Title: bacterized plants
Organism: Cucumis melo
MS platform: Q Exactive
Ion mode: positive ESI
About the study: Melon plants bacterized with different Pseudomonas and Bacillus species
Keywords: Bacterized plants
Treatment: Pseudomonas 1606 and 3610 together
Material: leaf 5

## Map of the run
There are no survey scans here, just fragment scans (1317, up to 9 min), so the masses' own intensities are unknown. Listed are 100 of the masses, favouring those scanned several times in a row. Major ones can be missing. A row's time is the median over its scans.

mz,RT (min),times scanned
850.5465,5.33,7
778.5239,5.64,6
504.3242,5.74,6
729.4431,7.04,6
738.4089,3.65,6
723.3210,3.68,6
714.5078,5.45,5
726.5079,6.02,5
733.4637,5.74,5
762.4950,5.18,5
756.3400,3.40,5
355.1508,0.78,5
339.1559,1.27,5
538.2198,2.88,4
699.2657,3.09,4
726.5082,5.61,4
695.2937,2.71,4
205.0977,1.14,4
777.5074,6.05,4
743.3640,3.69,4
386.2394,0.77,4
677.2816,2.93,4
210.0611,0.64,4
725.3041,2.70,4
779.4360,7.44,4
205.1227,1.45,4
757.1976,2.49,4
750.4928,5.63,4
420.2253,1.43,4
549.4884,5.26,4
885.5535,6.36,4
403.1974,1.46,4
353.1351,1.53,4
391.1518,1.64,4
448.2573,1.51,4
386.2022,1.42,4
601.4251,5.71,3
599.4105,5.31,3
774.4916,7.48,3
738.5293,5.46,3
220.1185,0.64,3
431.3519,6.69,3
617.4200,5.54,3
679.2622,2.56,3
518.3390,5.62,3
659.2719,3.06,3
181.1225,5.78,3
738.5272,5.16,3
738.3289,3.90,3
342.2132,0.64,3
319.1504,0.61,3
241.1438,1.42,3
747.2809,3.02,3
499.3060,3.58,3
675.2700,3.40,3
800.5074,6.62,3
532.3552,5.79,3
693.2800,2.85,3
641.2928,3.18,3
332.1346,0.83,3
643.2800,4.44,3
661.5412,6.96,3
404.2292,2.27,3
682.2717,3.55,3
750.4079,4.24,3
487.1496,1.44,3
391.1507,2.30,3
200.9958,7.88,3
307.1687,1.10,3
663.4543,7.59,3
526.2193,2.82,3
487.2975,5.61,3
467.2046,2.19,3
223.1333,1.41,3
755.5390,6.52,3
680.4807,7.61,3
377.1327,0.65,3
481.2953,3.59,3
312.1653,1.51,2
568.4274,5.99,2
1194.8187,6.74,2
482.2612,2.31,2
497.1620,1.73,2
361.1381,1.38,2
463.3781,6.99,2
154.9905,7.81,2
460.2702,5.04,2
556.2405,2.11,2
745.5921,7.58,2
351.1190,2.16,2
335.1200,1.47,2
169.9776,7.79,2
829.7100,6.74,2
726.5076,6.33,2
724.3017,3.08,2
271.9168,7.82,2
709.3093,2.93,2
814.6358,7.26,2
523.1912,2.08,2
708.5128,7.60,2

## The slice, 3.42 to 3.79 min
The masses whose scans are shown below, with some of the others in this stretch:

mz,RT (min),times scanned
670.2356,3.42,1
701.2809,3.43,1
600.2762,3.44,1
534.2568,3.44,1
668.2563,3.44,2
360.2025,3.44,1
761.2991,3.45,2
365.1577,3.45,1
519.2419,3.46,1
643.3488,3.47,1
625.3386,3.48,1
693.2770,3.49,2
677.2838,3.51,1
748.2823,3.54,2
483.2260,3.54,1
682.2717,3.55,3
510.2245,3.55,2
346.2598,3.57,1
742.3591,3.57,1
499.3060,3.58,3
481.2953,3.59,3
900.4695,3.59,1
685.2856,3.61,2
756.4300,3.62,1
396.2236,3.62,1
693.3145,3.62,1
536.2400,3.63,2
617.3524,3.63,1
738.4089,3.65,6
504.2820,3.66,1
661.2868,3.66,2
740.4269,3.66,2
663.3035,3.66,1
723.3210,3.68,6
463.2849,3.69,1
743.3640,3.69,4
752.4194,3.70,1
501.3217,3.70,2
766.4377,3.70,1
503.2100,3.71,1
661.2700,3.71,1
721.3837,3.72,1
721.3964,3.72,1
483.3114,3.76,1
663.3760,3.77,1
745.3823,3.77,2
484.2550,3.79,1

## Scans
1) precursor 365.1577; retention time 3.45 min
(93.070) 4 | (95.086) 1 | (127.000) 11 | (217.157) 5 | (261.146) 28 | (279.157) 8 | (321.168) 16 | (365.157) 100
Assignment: Ion C17H26NaO7+, likely [M+Na]+ of C17H26O7; structure open.
Peak assignments: m/z 93.070 C7H9+; m/z 95.086 C7H11+; m/z 127.000 C3H4NaO4+; m/z 217.157 C13H22NaO+; m/z 261.146 C14H22NaO3+; m/z 279.157 C14H24NaO4+ (C3H2O3 lost); m/z 321.168 C16H26NaO5+ (CO2 lost); m/z 365.157 C17H26NaO7+ (precursor)

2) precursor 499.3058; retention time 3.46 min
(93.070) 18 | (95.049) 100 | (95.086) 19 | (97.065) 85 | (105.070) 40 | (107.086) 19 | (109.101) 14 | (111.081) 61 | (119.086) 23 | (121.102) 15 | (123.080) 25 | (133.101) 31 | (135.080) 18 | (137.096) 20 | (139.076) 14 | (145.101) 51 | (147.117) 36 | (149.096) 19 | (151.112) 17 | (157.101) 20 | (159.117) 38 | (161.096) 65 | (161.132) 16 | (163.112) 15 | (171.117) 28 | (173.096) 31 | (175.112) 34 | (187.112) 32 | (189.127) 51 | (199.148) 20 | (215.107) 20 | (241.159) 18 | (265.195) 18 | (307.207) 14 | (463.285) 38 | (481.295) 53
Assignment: The ion is C30H43O6+.
Peak assignments: m/z 93.070 C7H9+; m/z 95.049 C6H7O+; m/z 95.086 C7H11+; m/z 97.065 C6H9O+; m/z 105.070 C8H9+; m/z 107.086 C8H11+; m/z 109.101 C8H13+; m/z 111.081 C7H11O+; m/z 119.086 C9H11+; m/z 121.102 C9H13+; m/z 123.080 C8H11O+; m/z 133.101 C10H13+; m/z 135.080 C9H11O+; m/z 137.096 C9H13O+; m/z 139.076 C8H11O2+; m/z 145.101 C11H13+; m/z 147.117 C11H15+; m/z 149.096 C10H13O+; m/z 151.112 C10H15O+; m/z 157.101 C12H13+; m/z 159.117 C12H15+; m/z 161.096 C11H13O+; m/z 161.132 C12H17+; m/z 163.112 C11H15O+; m/z 171.117 C13H15+; m/z 173.096 C12H13O+; m/z 175.112 C12H15O+; m/z 187.112 C13H15O+; m/z 189.127 C13H17O+; m/z 199.148 C15H19+; m/z 215.107 C14H15O2+; m/z 241.159 C17H21O+; m/z 265.195 C20H25+; m/z 307.207 C22H27O+; m/z 463.285 C30H39O4+ (2 H2O lost); m/z 481.295 C30H41O5+ (H2O lost)

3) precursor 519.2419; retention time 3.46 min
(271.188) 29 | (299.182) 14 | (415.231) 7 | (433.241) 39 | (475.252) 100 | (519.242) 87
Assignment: Ion C22H40NaO12+, likely [M+Na]+ of C22H40O12; structure open.
Peak assignments: m/z 271.188 C13H28NaO4+; m/z 299.182 C14H28NaO5+; m/z 415.231 C19H36NaO8+; m/z 433.241 C19H38NaO9+ (C3H2O3 lost); m/z 475.252 C21H40NaO10+ (CO2 lost); m/z 519.242 C22H40NaO12+ (precursor)

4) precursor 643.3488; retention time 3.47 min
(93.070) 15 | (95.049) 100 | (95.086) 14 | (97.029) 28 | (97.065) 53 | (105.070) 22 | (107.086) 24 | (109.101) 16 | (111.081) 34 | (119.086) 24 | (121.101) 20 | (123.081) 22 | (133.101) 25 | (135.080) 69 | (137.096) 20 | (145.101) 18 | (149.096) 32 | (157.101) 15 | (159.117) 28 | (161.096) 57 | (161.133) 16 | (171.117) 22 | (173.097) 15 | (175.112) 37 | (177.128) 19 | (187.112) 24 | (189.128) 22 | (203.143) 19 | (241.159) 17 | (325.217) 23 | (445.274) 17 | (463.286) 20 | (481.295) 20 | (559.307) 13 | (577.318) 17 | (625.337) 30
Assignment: The ion is C36H51O10+. Class: Steroids and steroid derivatives.
Peak assignments: m/z 93.070 C7H9+; m/z 95.049 C6H7O+; m/z 95.086 C7H11+; m/z 97.029 C5H5O2+; m/z 97.065 C6H9O+; m/z 105.070 C8H9+; m/z 107.086 C8H11+; m/z 109.101 C8H13+; m/z 111.081 C7H11O+; m/z 119.086 C9H11+; m/z 121.101 C9H13+; m/z 123.081 C8H11O+; m/z 133.101 C10H13+; m/z 135.080 C9H11O+; m/z 137.096 C9H13O+; m/z 145.101 C11H13+; m/z 149.096 C10H13O+; m/z 157.101 C12H13+; m/z 159.117 C12H15+; m/z 161.096 C11H13O+; m/z 161.133 C12H17+; m/z 171.117 C13H15+; m/z 173.097 C12H13O+; m/z 175.112 C12H15O+; m/z 177.128 C12H17O+; m/z 187.112 C13H15O+; m/z 189.128 C13H17O+; m/z 203.143 C14H19O+; m/z 241.159 C17H21O+; m/z 325.217 C22H29O2+; m/z 445.274 C30H37O3+; m/z 463.286 C30H39O4+; m/z 481.295 C30H41O5+; m/z 559.307 C35H43O6+; m/z 577.318 C35H45O7+; m/z 625.337 C36H49O9+ (H2O lost)

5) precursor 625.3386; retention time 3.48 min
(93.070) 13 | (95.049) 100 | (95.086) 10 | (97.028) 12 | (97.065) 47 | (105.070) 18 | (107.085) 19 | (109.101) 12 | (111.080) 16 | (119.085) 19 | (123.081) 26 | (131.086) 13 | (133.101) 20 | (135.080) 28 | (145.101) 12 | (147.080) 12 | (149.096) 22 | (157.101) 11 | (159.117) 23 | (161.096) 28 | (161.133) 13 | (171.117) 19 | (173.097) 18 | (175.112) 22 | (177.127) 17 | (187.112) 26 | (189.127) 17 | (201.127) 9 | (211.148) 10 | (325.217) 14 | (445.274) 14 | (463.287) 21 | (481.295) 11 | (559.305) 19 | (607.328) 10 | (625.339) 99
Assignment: The ion is C36H49O9+.
Peak assignments: m/z 93.070 C7H9+; m/z 95.049 C6H7O+; m/z 95.086 C7H11+; m/z 97.028 C5H5O2+; m/z 97.065 C6H9O+; m/z 105.070 C8H9+; m/z 107.085 C8H11+; m/z 109.101 C8H13+; m/z 111.080 C7H11O+; m/z 119.085 C9H11+; m/z 123.081 C8H11O+; m/z 131.086 C10H11+; m/z 133.101 C10H13+; m/z 135.080 C9H11O+; m/z 145.101 C11H13+; m/z 147.080 C10H11O+; m/z 149.096 C10H13O+; m/z 157.101 C12H13+; m/z 159.117 C12H15+; m/z 161.096 C11H13O+; m/z 161.133 C12H17+; m/z 171.117 C13H15+; m/z 173.097 C12H13O+; m/z 175.112 C12H15O+; m/z 177.127 C12H17O+; m/z 187.112 C13H15O+; m/z 189.127 C13H17O+; m/z 201.127 C14H17O+; m/z 211.148 C16H19+; m/z 325.217 C22H29O2+; m/z 445.274 C30H37O3+; m/z 481.295 C30H41O5+; m/z 559.305 C35H43O6+; m/z 607.328 C36H47O8+ (H2O lost); m/z 625.339 C36H49O9+ (precursor)

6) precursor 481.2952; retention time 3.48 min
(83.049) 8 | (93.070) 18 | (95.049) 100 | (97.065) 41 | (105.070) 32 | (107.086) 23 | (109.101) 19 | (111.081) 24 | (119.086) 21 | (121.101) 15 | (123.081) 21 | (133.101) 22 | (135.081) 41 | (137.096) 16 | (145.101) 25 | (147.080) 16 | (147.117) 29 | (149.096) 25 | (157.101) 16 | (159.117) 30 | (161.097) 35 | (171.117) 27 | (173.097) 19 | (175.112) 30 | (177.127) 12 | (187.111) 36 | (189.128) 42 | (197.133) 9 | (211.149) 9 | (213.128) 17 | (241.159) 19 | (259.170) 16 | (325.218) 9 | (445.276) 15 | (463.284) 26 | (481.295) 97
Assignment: The ion is C30H41O5+. May be an in-source fragment.
Peak assignments: m/z 83.049 C5H7O+; m/z 93.070 C7H9+; m/z 95.049 C6H7O+; m/z 97.065 C6H9O+; m/z 105.070 C8H9+; m/z 107.086 C8H11+; m/z 109.101 C8H13+; m/z 111.081 C7H11O+; m/z 119.086 C9H11+; m/z 121.101 C9H13+; m/z 123.081 C8H11O+; m/z 133.101 C10H13+; m/z 135.081 C9H11O+; m/z 137.096 C9H13O+; m/z 145.101 C11H13+; m/z 147.080 C10H11O+; m/z 147.117 C11H15+; m/z 149.096 C10H13O+; m/z 157.101 C12H13+; m/z 159.117 C12H15+; m/z 161.097 C11H13O+; m/z 171.117 C13H15+; m/z 173.097 C12H13O+; m/z 175.112 C12H15O+; m/z 177.127 C12H17O+; m/z 187.111 C13H15O+; m/z 189.128 C13H17O+; m/z 197.133 C15H17+; m/z 211.149 C16H19+; m/z 213.128 C15H17O+; m/z 241.159 C17H21O+; m/z 259.170 C17H23O2+; m/z 463.284 C30H39O4+ (H2O lost); m/z 481.295 C30H41O5+ (precursor)

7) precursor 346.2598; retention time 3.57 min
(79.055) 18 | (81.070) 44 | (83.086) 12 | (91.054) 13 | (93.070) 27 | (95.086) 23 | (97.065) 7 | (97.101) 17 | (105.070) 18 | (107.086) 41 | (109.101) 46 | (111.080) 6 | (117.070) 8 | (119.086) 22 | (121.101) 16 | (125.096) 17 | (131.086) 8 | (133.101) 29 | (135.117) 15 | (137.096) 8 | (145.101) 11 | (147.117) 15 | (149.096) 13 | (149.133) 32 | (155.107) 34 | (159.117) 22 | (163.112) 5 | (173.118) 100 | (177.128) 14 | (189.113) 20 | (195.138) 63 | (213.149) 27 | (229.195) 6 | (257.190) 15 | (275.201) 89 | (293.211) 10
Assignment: Ion C18H36NO5+, likely [M+NH4]+ of C18H32O5; structure open. Class: Fatty Acyls.
Peak assignments: m/z 79.055 C6H7+; m/z 81.070 C6H9+; m/z 83.086 C6H11+; m/z 91.054 C7H7+; m/z 93.070 C7H9+; m/z 95.086 C7H11+; m/z 97.065 C6H9O+; m/z 97.101 C7H13+; m/z 105.070 C8H9+; m/z 107.086 C8H11+; m/z 109.101 C8H13+; m/z 111.080 C7H11O+; m/z 117.070 C9H9+; m/z 119.086 C9H11+; m/z 121.101 C9H13+; m/z 125.096 C8H13O+; m/z 131.086 C10H11+; m/z 133.101 C10H13+; m/z 135.117 C10H15+; m/z 137.096 C9H13O+; m/z 145.101 C11H13+; m/z 147.117 C11H15+; m/z 149.096 C10H13O+; m/z 149.133 C11H17+; m/z 155.107 C9H15O2+; m/z 159.117 C12H15+; m/z 163.112 C11H15O+; m/z 173.118 C9H17O3+; m/z 177.128 C12H17O+; m/z 189.113 C9H17O4+; m/z 213.149 C12H21O3+; m/z 229.195 C17H25+; m/z 257.190 C18H25O+; m/z 275.201 C18H27O2+; m/z 293.211 C18H29O3+ (2 H2O + NH3 lost)

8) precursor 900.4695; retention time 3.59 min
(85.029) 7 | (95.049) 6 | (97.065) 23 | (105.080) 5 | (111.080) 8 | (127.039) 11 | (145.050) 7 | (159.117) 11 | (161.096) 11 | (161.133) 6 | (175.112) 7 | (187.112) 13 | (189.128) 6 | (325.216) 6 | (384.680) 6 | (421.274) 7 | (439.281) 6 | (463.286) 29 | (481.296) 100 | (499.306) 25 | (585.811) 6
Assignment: Low-mass fragments fit 161.133 C12H17+, 159.117 C12H15+, 145.050 C6H9O4+, 127.039 C6H7O3+, 111.080 C7H11O+, 97.065 C6H9O+, 95.049 C6H7O+, 85.029 C4H5O2+. No formula scored well. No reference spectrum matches.

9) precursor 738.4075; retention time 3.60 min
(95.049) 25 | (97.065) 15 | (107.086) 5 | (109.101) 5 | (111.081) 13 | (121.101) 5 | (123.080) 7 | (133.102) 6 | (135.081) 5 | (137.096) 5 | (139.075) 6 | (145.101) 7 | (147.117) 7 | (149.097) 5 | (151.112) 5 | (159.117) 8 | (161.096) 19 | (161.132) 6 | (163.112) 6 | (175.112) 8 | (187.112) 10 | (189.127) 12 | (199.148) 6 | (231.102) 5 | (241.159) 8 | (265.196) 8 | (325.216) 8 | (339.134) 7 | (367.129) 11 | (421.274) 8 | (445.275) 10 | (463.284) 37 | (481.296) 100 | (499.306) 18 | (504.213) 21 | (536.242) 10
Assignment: C38H56O13, [M+NH4]+: Cucurbitacin B 2-O-beta-D-glucoside or an isomer (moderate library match). CC(=O)OC(C)(C)C=CC(=O)C(C)(O)C1C(O)CC2(C)C3CC=C4C(CC(OC5OC(CO)C(O)C(O)C5O)C(=O)C4(C)C)C3(C)C(=O)CC12C. Compound class: Steroids and steroid derivatives.
Peak assignments: m/z 95.049 C6H7O+; m/z 97.065 C6H9O+; m/z 107.086 C8H11+; m/z 109.101 C8H13+; m/z 111.081 C7H11O+; m/z 121.101 C9H13+; m/z 123.080 C8H11O+; m/z 133.102 C10H13+; m/z 135.081 C9H11O+; m/z 137.096 C9H13O+; m/z 139.075 C8H11O2+; m/z 145.101 C11H13+; m/z 147.117 C11H15+; m/z 149.097 C10H13O+; m/z 151.112 C10H15O+; m/z 159.117 C12H15+; m/z 161.096 C11H13O+; m/z 161.132 C12H17+; m/z 163.112 C11H15O+; m/z 175.112 C12H15O+; m/z 187.112 C13H15O+; m/z 189.127 C13H17O+; m/z 199.148 C15H19+; m/z 231.102 C14H15O3+; m/z 241.159 C17H21O+; m/z 265.196 C20H25+; m/z 325.216 C22H29O2+; m/z 421.274 C28H37O3+; m/z 481.296 C30H41O5+

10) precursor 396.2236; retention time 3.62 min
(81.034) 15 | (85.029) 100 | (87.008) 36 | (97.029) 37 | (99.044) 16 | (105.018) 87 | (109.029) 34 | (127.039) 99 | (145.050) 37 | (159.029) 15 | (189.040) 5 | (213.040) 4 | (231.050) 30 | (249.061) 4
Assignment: Ion C17H34NO9+, likely [M+NH4]+ of C17H30O9; structure open. Class: Fatty Acyls.
Chance of each structure for C17H30O9 [M+NH4]+: CCCCCCCCOC1OC(COC(=O)CC(=O)O)C(O)C(O)C1O (in silico) 0.17; other 0.83
Peak assignments: m/z 81.034 C5H5O+; m/z 85.029 C4H5O2+; m/z 87.008 C3H3O3+; m/z 97.029 C5H5O2+; m/z 99.044 C5H7O2+; m/z 105.018 C3H5O4+; m/z 109.029 C6H5O2+; m/z 127.039 C6H7O3+; m/z 145.050 C6H9O4+; m/z 159.029 C6H7O5+; m/z 189.040 C7H9O6+; m/z 213.040 C9H9O6+

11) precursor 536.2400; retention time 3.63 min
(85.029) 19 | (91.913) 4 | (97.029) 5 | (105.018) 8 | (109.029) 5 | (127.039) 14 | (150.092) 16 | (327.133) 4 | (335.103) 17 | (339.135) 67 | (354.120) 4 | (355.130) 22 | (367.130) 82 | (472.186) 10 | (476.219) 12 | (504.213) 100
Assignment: Ion C29H34N3O7+, likely [M+H]+ of C29H33N3O7; structure open. Class: Tetrapyrroles and derivatives.
Peak assignments: m/z 85.029 C4H5O2+; m/z 97.029 C5H5O2+; m/z 105.018 C3H5O4+; m/z 109.029 C6H5O2+; m/z 127.039 C6H7O3+; m/z 150.092 C9H12NO+; m/z 327.133 C18H19N2O4+; m/z 335.103 C19H15N2O4+; m/z 339.135 C19H19N2O4+; m/z 355.130 C19H19N2O5+; m/z 367.130 C20H19N2O5+; m/z 472.186 C27H26N3O5+; m/z 476.219 C27H30N3O5+ (C2H4O2 lost); m/z 504.213 C28H30N3O6+ (CH4O lost)

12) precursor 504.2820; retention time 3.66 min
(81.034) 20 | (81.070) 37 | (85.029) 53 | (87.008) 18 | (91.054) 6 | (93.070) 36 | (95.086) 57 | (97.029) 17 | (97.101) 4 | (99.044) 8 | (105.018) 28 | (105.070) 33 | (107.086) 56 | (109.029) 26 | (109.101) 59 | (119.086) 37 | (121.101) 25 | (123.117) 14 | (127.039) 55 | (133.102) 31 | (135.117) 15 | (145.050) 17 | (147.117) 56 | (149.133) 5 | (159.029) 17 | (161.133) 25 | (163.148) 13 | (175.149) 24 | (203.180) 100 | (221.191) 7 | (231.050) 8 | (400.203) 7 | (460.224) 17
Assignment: Ion C24H42NO10+, likely [M+NH4]+ of C24H38O10; structure open.
Peak assignments: m/z 81.034 C5H5O+; m/z 81.070 C6H9+; m/z 85.029 C4H5O2+; m/z 87.008 C3H3O3+; m/z 91.054 C7H7+; m/z 93.070 C7H9+; m/z 95.086 C7H11+; m/z 97.029 C5H5O2+; m/z 97.101 C7H13+; m/z 99.044 C5H7O2+; m/z 105.018 C3H5O4+; m/z 105.070 C8H9+; m/z 107.086 C8H11+; m/z 109.029 C6H5O2+; m/z 109.101 C8H13+; m/z 119.086 C9H11+; m/z 121.101 C9H13+; m/z 123.117 C9H15+; m/z 127.039 C6H7O3+; m/z 133.102 C10H13+; m/z 135.117 C10H15+; m/z 145.050 C6H9O4+; m/z 147.117 C11H15+; m/z 149.133 C11H17+; m/z 159.029 C6H7O5+; m/z 161.133 C12H17+; m/z 163.148 C12H19+; m/z 175.149 C13H19+; m/z 203.180 C15H23+; m/z 221.191 C15H25O+; m/z 231.050 C9H11O7+

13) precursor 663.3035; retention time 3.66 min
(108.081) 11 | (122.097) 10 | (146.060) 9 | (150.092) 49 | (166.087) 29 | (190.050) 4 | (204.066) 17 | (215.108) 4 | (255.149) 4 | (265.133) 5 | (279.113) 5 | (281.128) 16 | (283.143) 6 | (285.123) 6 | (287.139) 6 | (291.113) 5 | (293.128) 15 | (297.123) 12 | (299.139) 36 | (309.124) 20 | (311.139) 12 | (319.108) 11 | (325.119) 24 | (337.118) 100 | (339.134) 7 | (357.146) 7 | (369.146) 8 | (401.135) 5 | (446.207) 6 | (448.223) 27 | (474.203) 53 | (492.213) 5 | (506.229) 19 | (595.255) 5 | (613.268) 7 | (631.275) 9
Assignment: Ion C35H43N4O9+, likely [M+H]+ of C35H42N4O9; structure open. Class: Tetrapyrroles and derivatives.
Chance of each structure for C35H42N4O9 [M+H]+: CCc1c(Cc2[nH]c3c(c2C)C(=O)C(C(=O)OC)C3c2[nH]c(CC3NC(=O)C(C(O)CO)=C3C)c(C)c2CCC(=O)O)[nH]c(C=O)c1C (in silico) 0.06; COC(=O)C1C(=O)c2c([nH]c(Cc3[nH]c(C=O)c(C)c3CCO)c2C)C1c1[nH]c(CC2NC(=O)C(CCO)=C2C)c(C)c1CCC(=O)O (in silico) 0.05; CC(=O)CCc1c(C2c3[nH]c(Cc4[nH]c(C=O)c(C)c4CCO)c(C)c3C(=O)C2C(=O)O)[nH]c(CC2NC(=O)C(C(O)CO)=C2C)c1C 0.03; other 0.86
Peak assignments: m/z 108.081 C7H10N+; m/z 122.097 C8H12N+; m/z 146.060 C9H8NO+; m/z 150.092 C9H12NO+; m/z 166.087 C9H12NO2+; m/z 190.050 C10H8NO3+; m/z 204.066 C11H10NO3+; m/z 255.149 C16H19N2O+; m/z 265.133 C17H17N2O+; m/z 279.113 C17H15N2O2+; m/z 281.128 C17H17N2O2+; m/z 285.123 C16H17N2O3+; m/z 287.139 C16H19N2O3+; m/z 291.113 C18H15N2O2+; m/z 293.128 C18H17N2O2+; m/z 297.123 C17H17N2O3+; m/z 299.139 C17H19N2O3+; m/z 309.124 C18H17N2O3+; m/z 311.139 C18H19N2O3+; m/z 319.108 C19H15N2O3+; m/z 325.119 C18H17N2O4+; m/z 337.118 C19H17N2O4+; m/z 339.134 C19H19N2O4+; m/z 357.146 C19H21N2O5+; m/z 369.146 C20H21N2O5+; m/z 401.135 C20H21N2O7+; m/z 446.207 C26H28N3O4+; m/z 448.223 C26H30N3O4+; m/z 474.203 C27H28N3O5+; m/z 492.213 C27H30N3O6+; m/z 506.229 C28H32N3O6+; m/z 595.255 C34H35N4O6+; m/z 613.268 C34H37N4O7+; m/z 631.275 C34H39N4O8+ (CH4O lost)

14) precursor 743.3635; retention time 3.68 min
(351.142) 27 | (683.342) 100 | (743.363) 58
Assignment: Elutes with scan 9, and the two masses fit one molecule, C38H56O13, as [M+NH4]+ there and [M+Na]+ here. Likely Cucurbitacin B 2-O-beta-D-glucoside, CC(=O)OC(C)(C)C=CC(=O)C(C)(O)C1C(O)CC2(C)C3CC=C4C(CC(OC5OC(CO)C(O)C(O)C5O)C(=O)C4(C)C)C3(C)C(=O)CC12C or a close isomer (C38H56O13, [M+Na]+). Class: Steroids and steroid derivatives.
Chance of each structure for C38H56O13 [M+Na]+: Cucurbitacin B 2-O-beta-D-glucoside, CC(=O)OC(C)(C)C=CC(=O)C(C)(O)C1C(O)CC2(C)C3CC=C4C(CC(OC5OC(CO)C(O)C(O)C5O)C(=O)C4(C)C)C3(C)C(=O)CC12C 0.49; CC(=O)OC(C)(C)C=CC(=O)C(C)(O)C1C(OC2OC(CO)C(O)C(O)C2O)CC2(C)C3CC=C4C(CC(O)C(=O)C4(C)C)C3(C)C(=O)CC12C 0.05; CC(=O)OC(C)(C)C=CC(=O)C(C)(O)C1C(O)CC2(C)C3CC=C4C(CC5OC6OC(CO)C(O)C(O)C6OC5(O)C4(C)C)C3(C)C(=O)CC12C 0.05; other 0.41
Peak assignments: m/z 351.142 C16H24NaO7+; m/z 683.342 C36H52NaO11+ (C2H4O2 lost); m/z 743.363 C38H56NaO13+ (precursor)

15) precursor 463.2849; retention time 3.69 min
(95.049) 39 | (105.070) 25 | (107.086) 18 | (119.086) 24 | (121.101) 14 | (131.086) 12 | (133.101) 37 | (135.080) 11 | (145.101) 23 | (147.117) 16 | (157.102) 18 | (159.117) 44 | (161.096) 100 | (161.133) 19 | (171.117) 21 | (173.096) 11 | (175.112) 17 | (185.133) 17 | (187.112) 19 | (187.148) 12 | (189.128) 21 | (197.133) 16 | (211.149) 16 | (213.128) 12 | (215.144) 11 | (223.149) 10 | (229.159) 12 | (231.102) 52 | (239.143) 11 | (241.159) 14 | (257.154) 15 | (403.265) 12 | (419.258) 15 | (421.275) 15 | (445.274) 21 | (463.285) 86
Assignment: The ion is C30H39O4+.
Peak assignments: m/z 95.049 C6H7O+; m/z 105.070 C8H9+; m/z 107.086 C8H11+; m/z 119.086 C9H11+; m/z 121.101 C9H13+; m/z 131.086 C10H11+; m/z 133.101 C10H13+; m/z 135.080 C9H11O+; m/z 145.101 C11H13+; m/z 147.117 C11H15+; m/z 157.102 C12H13+; m/z 159.117 C12H15+; m/z 161.096 C11H13O+; m/z 161.133 C12H17+; m/z 171.117 C13H15+; m/z 173.096 C12H13O+; m/z 175.112 C12H15O+; m/z 185.133 C14H17+; m/z 187.112 C13H15O+; m/z 187.148 C14H19+; m/z 189.128 C13H17O+; m/z 197.133 C15H17+; m/z 211.149 C16H19+; m/z 213.128 C15H17O+; m/z 215.144 C15H19O+; m/z 223.149 C17H19+; m/z 229.159 C16H21O+; m/z 231.102 C14H15O3+; m/z 239.143 C17H19O+; m/z 241.159 C17H21O+; m/z 257.154 C17H21O2+; m/z 419.258 C28H35O3+ (C2H4O lost); m/z 421.275 C28H37O3+ (C2H2O lost); m/z 445.274 C30H37O3+ (H2O lost); m/z 463.285 C30H39O4+ (precursor)

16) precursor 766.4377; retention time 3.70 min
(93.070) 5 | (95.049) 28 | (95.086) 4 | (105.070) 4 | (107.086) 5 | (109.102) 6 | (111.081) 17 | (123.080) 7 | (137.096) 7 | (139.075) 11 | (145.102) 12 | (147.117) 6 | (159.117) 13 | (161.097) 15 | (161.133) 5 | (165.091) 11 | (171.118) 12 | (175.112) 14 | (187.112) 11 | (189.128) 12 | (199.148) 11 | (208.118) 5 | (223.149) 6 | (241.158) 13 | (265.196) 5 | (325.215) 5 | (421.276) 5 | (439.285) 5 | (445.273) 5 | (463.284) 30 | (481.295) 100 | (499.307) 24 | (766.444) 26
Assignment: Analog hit: Cucurbitacin B 2-O-beta-D-glucoside | CC(=O)OC(C)(C)C=CC(=O)C(C)(O)C1C(O)CC2(C)C3CC=C4C(CC(OC5OC(CO)C(O)C(O)C5O)C(=O)C4(C)C)C3(C)C(=O)CC12C | [M+NH4]+ | delta +28.0313 | +C2H4. Likely C40H60O13, observed as [M+NH4]+. The link is tentative.
Peak assignments: m/z 93.070 C7H9+; m/z 95.049 C6H7O+; m/z 95.086 C7H11+; m/z 105.070 C8H9+; m/z 107.086 C8H11+; m/z 109.102 C8H13+; m/z 111.081 C7H11O+; m/z 123.080 C8H11O+; m/z 137.096 C9H13O+; m/z 139.075 C8H11O2+; m/z 145.102 C11H13+; m/z 147.117 C11H15+; m/z 159.117 C12H15+; m/z 161.097 C11H13O+; m/z 161.133 C12H17+; m/z 171.118 C13H15+; m/z 175.112 C12H15O+; m/z 187.112 C13H15O+; m/z 189.128 C13H17O+; m/z 199.148 C15H19+; m/z 223.149 C17H19+; m/z 241.158 C17H21O+; m/z 481.295 C30H41O5+; m/z 499.307 C30H43O6+; m/z 766.444 C40H64NO13+ (precursor)

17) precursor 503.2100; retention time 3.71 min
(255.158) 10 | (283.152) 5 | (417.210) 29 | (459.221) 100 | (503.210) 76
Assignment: Ion C21H36NaO12+, likely [M+Na]+ of C21H36O12; structure open.
Peak assignments: m/z 255.158 C12H24NaO4+; m/z 283.152 C13H24NaO5+; m/z 417.210 C18H34NaO9+ (C3H2O3 lost); m/z 459.221 C20H36NaO10+ (CO2 lost); m/z 503.210 C21H36NaO12+ (precursor)

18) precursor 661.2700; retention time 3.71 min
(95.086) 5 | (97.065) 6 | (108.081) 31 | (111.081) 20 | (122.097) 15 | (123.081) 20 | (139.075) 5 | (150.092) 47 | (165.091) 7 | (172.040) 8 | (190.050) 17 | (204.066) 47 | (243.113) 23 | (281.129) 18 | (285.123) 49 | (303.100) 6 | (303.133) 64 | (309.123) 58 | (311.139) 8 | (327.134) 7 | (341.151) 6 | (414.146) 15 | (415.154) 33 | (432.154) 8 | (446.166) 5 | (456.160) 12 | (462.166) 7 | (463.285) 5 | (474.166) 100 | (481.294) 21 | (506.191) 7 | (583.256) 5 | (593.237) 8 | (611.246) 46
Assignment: Low-mass fragments fit 165.091 C10H13O2+, 150.092 C9H12NO+, 123.081 C8H11O+, 122.097 C8H12N+, 111.081 C7H11O+, 108.081 C7H10N+, 97.065 C6H9O+, 95.086 C7H11+. Candidate ion formulas, none certain: C35H41N4O7S+, score 0.12. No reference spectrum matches.

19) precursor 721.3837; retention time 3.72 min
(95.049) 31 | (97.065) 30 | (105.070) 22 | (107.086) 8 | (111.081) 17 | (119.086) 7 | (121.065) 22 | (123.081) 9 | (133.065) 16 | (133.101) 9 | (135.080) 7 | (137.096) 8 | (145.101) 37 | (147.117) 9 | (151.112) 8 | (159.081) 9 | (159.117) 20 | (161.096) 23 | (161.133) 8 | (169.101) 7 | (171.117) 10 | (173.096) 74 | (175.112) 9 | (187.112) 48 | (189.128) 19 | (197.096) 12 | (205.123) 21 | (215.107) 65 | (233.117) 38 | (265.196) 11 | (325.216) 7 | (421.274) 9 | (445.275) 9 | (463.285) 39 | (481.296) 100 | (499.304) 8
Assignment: Comes out with scan 14, and the two masses fit one molecule, C38H56O13, as [M+Na]+ there and [M+H]+ here. Formula C38H56O13, ion [M+H]+. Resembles Cucurbitacin B 2-O-beta-D-glucoside (CC(=O)OC(C)(C)C=CC(=O)C(C)(O)C1C(O)CC2(C)C3CC=C4C(CC(OC5OC(CO)C(O)C(O)C5O)C(=O)C4(C)C)C3(C)C(=O)CC12C) but not peak for peak; possibly an isomer.
Peak assignments: m/z 95.049 C6H7O+; m/z 97.065 C6H9O+; m/z 105.070 C8H9+; m/z 107.086 C8H11+; m/z 111.081 C7H11O+; m/z 119.086 C9H11+; m/z 123.081 C8H11O+; m/z 133.101 C10H13+; m/z 135.080 C9H11O+; m/z 137.096 C9H13O+; m/z 145.101 C11H13+; m/z 147.117 C11H15+; m/z 151.112 C10H15O+; m/z 159.117 C12H15+; m/z 161.096 C11H13O+; m/z 161.133 C12H17+; m/z 171.117 C13H15+; m/z 173.096 C12H13O+; m/z 175.112 C12H15O+; m/z 187.112 C13H15O+; m/z 189.128 C13H17O+; m/z 265.196 C20H25+; m/z 325.216 C22H29O2+; m/z 421.274 C28H37O3+; m/z 463.285 C30H39O4+; m/z 481.296 C30H41O5+

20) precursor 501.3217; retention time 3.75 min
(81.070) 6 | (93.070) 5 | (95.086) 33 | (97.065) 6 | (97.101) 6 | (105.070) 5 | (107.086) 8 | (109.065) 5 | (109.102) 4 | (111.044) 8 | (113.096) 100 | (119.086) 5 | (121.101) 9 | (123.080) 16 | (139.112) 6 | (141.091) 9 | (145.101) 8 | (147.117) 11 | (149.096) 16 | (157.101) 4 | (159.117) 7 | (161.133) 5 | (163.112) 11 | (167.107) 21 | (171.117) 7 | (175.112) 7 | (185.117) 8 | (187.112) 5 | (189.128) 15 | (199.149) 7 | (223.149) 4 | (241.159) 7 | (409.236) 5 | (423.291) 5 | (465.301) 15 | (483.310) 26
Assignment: Level 3: related to the [M+H-H2O]+ ion of Cucurbitacin IIb, CC(C)(O)CCC(=O)C(C)(O)C1C(O)CC2(C)C3CC=C4C(CC(O)C(O)C4(C)C)C3(C)C(=O)CC12C, with -H2 (-2.0157 Da). That gives C30H45O6+. Treat the relationship as a lead only.
Peak assignments: m/z 93.070 C7H9+; m/z 95.086 C7H11+; m/z 97.065 C6H9O+; m/z 105.070 C8H9+; m/z 107.086 C8H11+; m/z 109.065 C7H9O+; m/z 109.102 C8H13+; m/z 111.044 C6H7O2+; m/z 113.096 C7H13O+; m/z 119.086 C9H11+; m/z 121.101 C9H13+; m/z 123.080 C8H11O+; m/z 139.112 C9H15O+; m/z 141.091 C8H13O2+; m/z 149.096 C10H13O+; m/z 157.101 C12H13+; m/z 159.117 C12H15+; m/z 163.112 C11H15O+; m/z 167.107 C10H15O2+; m/z 171.117 C13H15+; m/z 175.112 C12H15O+; m/z 185.117 C10H17O3+; m/z 187.112 C13H15O+; m/z 189.128 C13H17O+; m/z 241.159 C17H21O+; m/z 465.301 C30H41O4+ (2 H2O lost); m/z 483.310 C30H43O5+ (H2O lost)

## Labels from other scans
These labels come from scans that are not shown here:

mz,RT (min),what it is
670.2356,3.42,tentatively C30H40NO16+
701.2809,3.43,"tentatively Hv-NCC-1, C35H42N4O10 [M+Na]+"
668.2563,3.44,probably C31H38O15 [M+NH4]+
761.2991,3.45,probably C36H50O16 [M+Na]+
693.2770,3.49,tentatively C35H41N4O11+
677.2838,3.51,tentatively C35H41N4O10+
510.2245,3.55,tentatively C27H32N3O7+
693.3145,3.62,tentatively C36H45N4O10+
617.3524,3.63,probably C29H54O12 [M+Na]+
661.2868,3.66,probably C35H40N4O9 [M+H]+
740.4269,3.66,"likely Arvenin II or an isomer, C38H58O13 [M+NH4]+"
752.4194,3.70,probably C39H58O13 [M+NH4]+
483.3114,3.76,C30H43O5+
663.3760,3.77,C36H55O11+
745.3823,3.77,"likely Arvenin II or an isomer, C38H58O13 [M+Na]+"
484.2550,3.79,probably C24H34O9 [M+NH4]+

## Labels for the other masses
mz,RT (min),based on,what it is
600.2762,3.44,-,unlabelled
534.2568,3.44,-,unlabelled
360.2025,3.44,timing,probably [M+NH4]+ of the molecule that gives 365.1577 (C17H26O7)
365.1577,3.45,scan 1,probably C17H26O7 [M+Na]+
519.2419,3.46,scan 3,probably C22H40O12 [M+Na]+
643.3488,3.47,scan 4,C36H51O10+
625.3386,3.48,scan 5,C36H49O9+
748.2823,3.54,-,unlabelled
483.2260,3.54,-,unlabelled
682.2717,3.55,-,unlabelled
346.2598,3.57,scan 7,probably C18H32O5 [M+NH4]+
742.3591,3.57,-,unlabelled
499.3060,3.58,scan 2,C30H43O6+
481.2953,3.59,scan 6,C30H41O5+
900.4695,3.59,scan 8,unlabelled
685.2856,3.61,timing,probably [M+Na]+ of the molecule that gives 663.3035 (C35H42N4O9)
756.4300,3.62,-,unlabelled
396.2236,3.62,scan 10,probably C17H30O9 [M+NH4]+
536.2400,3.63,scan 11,probably C29H33N3O7 [M+H]+
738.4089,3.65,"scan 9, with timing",probably [M+NH4]+ of the molecule that gives 743.3640 (likely Cucurbitacin B 2-O-beta-D-glucoside or an isomer)
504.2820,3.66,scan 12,probably C24H38O10 [M+NH4]+
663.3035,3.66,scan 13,probably C35H42N4O9 [M+H]+
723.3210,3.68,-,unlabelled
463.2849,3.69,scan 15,C30H39O4+
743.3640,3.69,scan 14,"likely Cucurbitacin B 2-O-beta-D-glucoside or an isomer, C38H56O13 [M+Na]+"
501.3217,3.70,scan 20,C30H45O6+
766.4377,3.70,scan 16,probably C40H60O13 [M+NH4]+
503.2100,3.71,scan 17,probably C21H36O12 [M+Na]+
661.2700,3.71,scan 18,unlabelled
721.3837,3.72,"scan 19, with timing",probably [M+H]+ of the molecule that gives 743.3640 (likely Cucurbitacin B 2-O-beta-D-glucoside or an isomer)
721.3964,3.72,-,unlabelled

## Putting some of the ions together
- At 3.45 min, 2 masses probably come from one molecule, C17H26O7: 365.1577 [M+Na]+ and 360.2025 [M+NH4]+.
- At 3.66 min, 2 masses probably come from one molecule, C35H42N4O9: 663.3035 [M+H]+ and 685.2856 [M+Na]+.
- At 3.69 min, 3 masses probably come from one molecule, likely Cucurbitacin B 2-O-beta-D-glucoside or an isomer (C38H56O13): 743.3640 [M+Na]+, 721.3837 [M+H]+ and 738.4089 [M+NH4]+.